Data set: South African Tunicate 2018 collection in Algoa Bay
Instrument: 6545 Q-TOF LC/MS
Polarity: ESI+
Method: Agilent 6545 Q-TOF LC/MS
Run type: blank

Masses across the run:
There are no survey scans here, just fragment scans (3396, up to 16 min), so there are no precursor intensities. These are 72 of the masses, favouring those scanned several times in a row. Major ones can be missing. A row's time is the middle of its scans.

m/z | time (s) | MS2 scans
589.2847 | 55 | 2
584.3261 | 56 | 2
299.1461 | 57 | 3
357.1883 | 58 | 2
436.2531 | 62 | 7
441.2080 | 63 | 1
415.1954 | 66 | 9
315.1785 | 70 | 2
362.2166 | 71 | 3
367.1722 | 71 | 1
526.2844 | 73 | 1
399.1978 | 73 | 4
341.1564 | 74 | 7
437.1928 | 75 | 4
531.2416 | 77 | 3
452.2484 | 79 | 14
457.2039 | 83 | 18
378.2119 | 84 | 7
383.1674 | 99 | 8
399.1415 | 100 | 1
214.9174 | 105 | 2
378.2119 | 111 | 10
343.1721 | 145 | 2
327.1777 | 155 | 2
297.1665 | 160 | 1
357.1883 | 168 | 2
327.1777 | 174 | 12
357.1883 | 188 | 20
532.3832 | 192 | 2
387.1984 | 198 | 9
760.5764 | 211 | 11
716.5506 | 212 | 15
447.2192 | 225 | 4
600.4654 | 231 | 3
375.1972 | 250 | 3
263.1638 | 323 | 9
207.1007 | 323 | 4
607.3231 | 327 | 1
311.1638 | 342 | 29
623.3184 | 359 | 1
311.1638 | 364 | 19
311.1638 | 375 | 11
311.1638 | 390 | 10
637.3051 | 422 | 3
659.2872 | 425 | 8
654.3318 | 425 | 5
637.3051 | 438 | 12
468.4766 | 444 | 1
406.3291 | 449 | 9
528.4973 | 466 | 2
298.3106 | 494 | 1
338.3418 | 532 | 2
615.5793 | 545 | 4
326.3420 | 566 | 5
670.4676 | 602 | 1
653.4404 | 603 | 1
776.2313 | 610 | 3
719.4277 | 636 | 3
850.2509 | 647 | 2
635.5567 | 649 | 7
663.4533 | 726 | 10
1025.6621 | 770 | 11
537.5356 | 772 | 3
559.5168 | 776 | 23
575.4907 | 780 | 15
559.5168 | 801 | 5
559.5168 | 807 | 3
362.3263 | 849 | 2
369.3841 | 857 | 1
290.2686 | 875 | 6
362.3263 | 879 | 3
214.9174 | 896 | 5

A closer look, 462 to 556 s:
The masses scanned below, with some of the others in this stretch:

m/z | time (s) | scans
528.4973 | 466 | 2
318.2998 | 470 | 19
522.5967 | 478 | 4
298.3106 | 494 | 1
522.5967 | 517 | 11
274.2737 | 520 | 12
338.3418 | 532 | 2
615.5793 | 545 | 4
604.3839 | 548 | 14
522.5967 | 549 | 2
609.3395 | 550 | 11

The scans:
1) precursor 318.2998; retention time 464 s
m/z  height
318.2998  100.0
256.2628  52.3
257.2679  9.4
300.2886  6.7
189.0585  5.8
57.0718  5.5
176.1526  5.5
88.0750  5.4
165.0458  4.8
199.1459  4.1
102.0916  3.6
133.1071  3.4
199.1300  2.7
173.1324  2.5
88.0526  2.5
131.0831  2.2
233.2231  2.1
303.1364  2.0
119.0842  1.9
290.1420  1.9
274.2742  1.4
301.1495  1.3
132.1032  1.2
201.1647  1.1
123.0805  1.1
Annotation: Precursor loses H2O to 300.2886. Likely formula C18H39NO3 ([M+H]+, ion C18H40NO3+). (p = 0.80)

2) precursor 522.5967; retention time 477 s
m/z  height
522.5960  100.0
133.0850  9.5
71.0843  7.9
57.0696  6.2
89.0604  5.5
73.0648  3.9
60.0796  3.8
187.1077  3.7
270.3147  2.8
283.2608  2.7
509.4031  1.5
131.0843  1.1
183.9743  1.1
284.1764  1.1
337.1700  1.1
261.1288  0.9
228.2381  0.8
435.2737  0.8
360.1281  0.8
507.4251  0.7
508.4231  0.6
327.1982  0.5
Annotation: Tentative composition C36H76N+.

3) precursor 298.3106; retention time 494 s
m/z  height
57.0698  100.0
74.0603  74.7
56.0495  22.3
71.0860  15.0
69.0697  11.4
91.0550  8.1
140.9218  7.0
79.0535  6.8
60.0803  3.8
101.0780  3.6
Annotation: Likely formula C19H39NO ([M+H]+, ion C19H40NO+). (p = 0.74)

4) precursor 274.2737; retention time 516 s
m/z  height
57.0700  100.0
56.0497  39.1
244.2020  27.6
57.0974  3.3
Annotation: Ion formula C16H36NO2+; adduct and structure open. (p = 0.94).
Chance of each structure for C16H32O2 [M+NH4]+:
  decyl hexanoate, CCCCCCCCCCOC(=O)CCCCC 0.05
  7-Methyloctyl 5-methylhexanoate, CC(C)CCCCCCOC(=O)CCCC(C)C 0.04
  not listed 0.91

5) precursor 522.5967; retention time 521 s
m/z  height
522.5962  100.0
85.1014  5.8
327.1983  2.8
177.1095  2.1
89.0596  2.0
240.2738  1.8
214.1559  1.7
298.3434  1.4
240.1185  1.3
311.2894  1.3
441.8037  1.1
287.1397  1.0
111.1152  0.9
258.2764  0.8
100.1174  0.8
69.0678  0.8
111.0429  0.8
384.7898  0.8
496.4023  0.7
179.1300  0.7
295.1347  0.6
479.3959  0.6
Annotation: Tentative composition C36H76N+.

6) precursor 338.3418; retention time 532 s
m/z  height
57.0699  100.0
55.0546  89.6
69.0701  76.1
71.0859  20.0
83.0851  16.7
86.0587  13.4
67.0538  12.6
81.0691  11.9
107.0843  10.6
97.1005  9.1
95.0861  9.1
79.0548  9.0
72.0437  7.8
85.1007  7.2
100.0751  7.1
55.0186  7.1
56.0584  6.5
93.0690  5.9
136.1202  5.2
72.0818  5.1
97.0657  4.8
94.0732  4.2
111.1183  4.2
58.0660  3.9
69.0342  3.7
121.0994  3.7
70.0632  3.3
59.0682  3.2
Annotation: Ion formula C22H44NO+; adduct and structure open. (p = 1.00)

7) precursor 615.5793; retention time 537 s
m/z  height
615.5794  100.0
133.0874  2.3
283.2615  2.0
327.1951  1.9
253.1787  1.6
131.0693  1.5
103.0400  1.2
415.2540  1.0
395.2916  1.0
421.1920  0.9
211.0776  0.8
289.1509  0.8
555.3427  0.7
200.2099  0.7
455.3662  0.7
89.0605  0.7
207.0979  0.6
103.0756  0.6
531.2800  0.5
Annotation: Fragments with one fitting formula: 103.0756 C5H11O2+, 89.0605 C4H9O2+. Possible markers: 89.0605 (polyethylene glycol unit). No formula scored well. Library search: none.

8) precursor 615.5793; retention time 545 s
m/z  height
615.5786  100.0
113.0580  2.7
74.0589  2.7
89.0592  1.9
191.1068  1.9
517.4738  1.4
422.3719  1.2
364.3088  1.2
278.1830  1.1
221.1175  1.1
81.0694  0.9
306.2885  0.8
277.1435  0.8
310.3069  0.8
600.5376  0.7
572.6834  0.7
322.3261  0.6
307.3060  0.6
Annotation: Fragments with one fitting formula: 89.0592 C4H9O2+, 81.0694 C6H9+. Possible markers: 89.0592 (polyethylene glycol unit). No formula scored well. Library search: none.

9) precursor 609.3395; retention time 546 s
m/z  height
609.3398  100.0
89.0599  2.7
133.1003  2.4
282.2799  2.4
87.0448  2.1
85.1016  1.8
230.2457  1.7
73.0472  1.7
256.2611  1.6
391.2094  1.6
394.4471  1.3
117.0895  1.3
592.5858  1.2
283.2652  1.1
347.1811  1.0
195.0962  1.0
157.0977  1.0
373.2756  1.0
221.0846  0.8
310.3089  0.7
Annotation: Tentative composition C34H50NaO8+. A better scan would help confirm this.

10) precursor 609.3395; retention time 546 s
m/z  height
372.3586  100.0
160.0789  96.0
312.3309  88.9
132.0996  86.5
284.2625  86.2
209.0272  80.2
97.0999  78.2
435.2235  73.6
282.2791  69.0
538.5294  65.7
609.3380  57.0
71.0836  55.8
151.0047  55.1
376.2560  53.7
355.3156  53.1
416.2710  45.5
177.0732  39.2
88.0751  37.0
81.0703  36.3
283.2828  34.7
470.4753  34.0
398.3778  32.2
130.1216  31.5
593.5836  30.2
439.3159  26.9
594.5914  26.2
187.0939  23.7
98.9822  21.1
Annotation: Tentative composition C34H50NaO8+. A better scan would help confirm this. Much of the strong signal is not assigned to this ion.

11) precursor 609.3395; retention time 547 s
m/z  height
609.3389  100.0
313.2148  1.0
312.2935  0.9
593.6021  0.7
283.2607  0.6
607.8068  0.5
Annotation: Tentative composition C34H50NaO8+. A better scan would help confirm this.

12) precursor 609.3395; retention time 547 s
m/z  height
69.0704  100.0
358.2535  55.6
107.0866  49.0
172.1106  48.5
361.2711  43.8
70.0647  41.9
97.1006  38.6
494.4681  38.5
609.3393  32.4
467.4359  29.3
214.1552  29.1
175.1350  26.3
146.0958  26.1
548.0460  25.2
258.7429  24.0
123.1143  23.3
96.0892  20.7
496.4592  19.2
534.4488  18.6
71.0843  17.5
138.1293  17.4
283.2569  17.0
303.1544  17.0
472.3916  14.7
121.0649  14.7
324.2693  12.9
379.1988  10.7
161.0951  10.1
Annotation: Fragments with one fitting formula: 146.0958 C10H12N+, 121.0649 C8H9O+, 97.1006 C7H13+, 70.0647 C4H8N+, 69.0704 C5H9+. Possible markers: 70.0647 (proline immonium). No formula scored well. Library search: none.

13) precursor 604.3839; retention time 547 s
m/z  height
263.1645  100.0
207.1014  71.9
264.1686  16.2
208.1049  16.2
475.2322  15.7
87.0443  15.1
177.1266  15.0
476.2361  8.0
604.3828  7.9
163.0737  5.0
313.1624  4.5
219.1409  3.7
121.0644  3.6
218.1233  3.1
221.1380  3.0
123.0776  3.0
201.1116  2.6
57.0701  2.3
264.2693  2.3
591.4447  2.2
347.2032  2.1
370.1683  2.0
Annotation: Likely Cc1cc(CCC(=O)OCCOCCOCCOC(=O)CCc2cc(C)c(O)c(C(C)(C)C)c2)cc(C(C)(C)C)c1O (C34H50O8, [M+NH4]+). (p = 0.73). Class: Benzene and substituted derivatives.
Chance of each structure for C34H50O8 [M+NH4]+:
  Cc1cc(CCC(=O)OCCOCCOCCOC(=O)CCc2cc(C)c(O)c(C(C)(C)C)c2)cc(C(C)(C)C)c1O 0.73
  Cc1cc(O)c(C(C)(C)C)cc1CCC(=O)OCCOCCOCCOC(=O)CCc1cc(C(C)(C)C)c(O)cc1C 0.05
  not listed 0.22

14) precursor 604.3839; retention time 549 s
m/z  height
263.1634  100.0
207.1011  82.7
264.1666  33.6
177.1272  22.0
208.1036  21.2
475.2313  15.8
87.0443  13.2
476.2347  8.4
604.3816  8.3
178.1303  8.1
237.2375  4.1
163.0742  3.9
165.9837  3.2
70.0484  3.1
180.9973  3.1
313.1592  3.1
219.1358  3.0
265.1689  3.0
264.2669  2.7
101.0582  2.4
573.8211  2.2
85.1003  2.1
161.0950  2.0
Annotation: Likely Cc1cc(CCC(=O)OCCOCCOCCOC(=O)CCc2cc(C)c(O)c(C(C)(C)C)c2)cc(C(C)(C)C)c1O (C34H50O8, [M+NH4]+). (p = 0.73).
Chance of each structure for C34H50O8 [M+NH4]+:
  Cc1cc(CCC(=O)OCCOCCOCCOC(=O)CCc2cc(C)c(O)c(C(C)(C)C)c2)cc(C(C)(C)C)c1O 0.73
  Cc1cc(O)c(C(C)(C)C)cc1CCC(=O)OCCOCCOCCOC(=O)CCc1cc(C(C)(C)C)c(O)cc1C 0.05
  not listed 0.22

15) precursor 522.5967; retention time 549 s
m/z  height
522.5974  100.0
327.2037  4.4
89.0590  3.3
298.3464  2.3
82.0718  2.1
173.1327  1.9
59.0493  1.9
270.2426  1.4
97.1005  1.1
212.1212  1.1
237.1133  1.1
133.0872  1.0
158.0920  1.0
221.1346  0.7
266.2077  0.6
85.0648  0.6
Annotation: Ion formula C36H76N+; adduct and structure open. A better scan would help confirm this.

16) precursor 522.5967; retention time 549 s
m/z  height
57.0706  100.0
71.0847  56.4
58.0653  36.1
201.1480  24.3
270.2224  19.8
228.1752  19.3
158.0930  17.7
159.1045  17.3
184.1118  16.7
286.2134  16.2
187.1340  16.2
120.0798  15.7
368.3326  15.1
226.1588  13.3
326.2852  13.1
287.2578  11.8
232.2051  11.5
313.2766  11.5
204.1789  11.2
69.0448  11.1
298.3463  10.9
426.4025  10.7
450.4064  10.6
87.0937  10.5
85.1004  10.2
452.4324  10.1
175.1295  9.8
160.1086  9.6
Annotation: Tentatively N,N-Didodecyl-1-dodecanamine, CCCCCCCCCCCCN(CCCCCCCCCCCC)CCCCCCCCCCCC or a related isomer (C36H75N, [M+H]+).

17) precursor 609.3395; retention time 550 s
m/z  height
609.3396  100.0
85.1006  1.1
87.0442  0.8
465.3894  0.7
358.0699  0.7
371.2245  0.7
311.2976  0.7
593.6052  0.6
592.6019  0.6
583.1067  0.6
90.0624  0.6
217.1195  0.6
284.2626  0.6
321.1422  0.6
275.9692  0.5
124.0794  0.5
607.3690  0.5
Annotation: Tentative composition C34H50NaO8+. A better scan would help confirm this.

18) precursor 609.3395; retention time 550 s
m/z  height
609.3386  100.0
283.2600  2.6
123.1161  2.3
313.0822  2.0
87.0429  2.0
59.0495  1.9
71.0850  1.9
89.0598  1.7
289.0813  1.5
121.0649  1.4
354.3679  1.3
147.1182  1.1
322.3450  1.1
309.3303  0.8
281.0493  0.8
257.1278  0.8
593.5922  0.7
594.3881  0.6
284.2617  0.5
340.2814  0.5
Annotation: Tentative composition C34H50NaO8+. A better scan would help confirm this.

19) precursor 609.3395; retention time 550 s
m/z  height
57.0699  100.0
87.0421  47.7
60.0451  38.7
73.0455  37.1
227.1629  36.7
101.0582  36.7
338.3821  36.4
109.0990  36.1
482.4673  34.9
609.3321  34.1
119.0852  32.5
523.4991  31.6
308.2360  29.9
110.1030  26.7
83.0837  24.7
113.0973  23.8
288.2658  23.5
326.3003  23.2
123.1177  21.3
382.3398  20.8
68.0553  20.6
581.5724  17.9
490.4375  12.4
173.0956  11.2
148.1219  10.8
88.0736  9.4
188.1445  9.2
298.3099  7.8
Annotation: Tentative composition C34H50NaO8+. A better scan would help confirm this.

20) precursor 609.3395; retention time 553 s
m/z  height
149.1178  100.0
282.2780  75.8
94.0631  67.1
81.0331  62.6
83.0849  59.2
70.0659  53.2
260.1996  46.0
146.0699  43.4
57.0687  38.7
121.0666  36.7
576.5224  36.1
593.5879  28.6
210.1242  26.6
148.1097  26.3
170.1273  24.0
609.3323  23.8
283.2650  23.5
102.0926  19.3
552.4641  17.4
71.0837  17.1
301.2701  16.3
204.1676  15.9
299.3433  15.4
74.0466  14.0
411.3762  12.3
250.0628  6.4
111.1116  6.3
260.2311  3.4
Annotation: Fragments with one fitting formula: 149.1178 C7H17O3+, 83.0849 C6H11+, 70.0659 C4H8N+. Possible markers: 70.0659 (proline immonium). No formula scored well. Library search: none.

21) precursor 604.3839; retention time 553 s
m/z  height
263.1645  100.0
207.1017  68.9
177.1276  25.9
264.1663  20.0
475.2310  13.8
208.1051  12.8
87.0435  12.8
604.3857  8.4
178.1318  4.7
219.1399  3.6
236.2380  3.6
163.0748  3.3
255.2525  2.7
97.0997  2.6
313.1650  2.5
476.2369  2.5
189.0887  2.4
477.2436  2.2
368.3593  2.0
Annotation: Likely Cc1cc(CCC(=O)OCCOCCOCCOC(=O)CCc2cc(C)c(O)c(C(C)(C)C)c2)cc(C(C)(C)C)c1O (C34H50O8, [M+NH4]+). (p = 0.73).
Chance of each structure for C34H50O8 [M+NH4]+:
  Cc1cc(CCC(=O)OCCOCCOCCOC(=O)CCc2cc(C)c(O)c(C(C)(C)C)c2)cc(C(C)(C)C)c1O 0.73
  Cc1cc(O)c(C(C)(C)C)cc1CCC(=O)OCCOCCOCCOC(=O)CCc1cc(C(C)(C)C)c(O)cc1C 0.05
  not listed 0.22

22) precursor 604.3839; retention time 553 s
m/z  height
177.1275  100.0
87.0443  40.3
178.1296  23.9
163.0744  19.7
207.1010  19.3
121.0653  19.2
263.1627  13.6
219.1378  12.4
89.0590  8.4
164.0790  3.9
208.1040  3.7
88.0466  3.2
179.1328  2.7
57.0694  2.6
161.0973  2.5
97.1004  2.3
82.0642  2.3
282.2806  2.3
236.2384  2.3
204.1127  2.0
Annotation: Tentatively Cc1cc(CCC(=O)OCCOCCOCCOC(=O)CCc2cc(C)c(O)c(C(C)(C)C)c2)cc(C(C)(C)C)c1O (C34H50O8, [M+NH4]+). (p = 0.70).
Chance of each structure for C34H50O8 [M+NH4]+:
  Cc1cc(CCC(=O)OCCOCCOCCOC(=O)CCc2cc(C)c(O)c(C(C)(C)C)c2)cc(C(C)(C)C)c1O 0.70
  Cc1cc(CCC(=O)OCCOCCOCCOC(=O)CCc2cc(C)c(O)c(C(C)(C)C)c2)cc(CC(C)C)c1O 0.03
  not listed 0.27

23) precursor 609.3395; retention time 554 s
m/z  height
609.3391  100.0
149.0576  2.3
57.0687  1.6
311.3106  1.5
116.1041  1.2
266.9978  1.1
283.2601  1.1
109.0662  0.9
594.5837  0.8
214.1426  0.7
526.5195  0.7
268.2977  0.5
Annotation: Tentative composition C34H50NaO8+. A better scan would help confirm this.

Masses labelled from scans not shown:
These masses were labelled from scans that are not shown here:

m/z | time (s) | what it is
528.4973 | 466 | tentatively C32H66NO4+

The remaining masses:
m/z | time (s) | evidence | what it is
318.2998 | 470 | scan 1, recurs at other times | probably C18H39NO3 [M+H]+ (perhaps background, or a peak's tail)
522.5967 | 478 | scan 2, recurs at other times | tentatively C36H76N+ (perhaps background, or a peak's tail)
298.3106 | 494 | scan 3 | probably C19H39NO [M+H]+
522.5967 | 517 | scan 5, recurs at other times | tentatively C36H76N+ (perhaps background, or a peak's tail)
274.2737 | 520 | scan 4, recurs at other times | C16H36NO2+ (perhaps background, or a peak's tail)
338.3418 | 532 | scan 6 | C22H44NO+
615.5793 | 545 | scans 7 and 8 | unassigned
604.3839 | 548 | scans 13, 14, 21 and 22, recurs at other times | likely Cc1cc(CCC(=O)OCCOCCOCCOC(=O)CCc2cc(C)c(O)c(C(C)(C)C)c2)cc(C(C)(C)C)c1O, C34H50O8 [M+NH4]+, usually a lab contaminant (perhaps background, or a peak's tail)
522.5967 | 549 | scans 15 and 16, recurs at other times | tentatively N,N-Didodecyl-1-dodecanamine or an isomer, C36H75N [M+H]+, usually a lab contaminant (perhaps background, or a peak's tail)
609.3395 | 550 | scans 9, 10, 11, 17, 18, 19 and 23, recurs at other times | tentatively C34H50NaO8+ (perhaps background, or a peak's tail)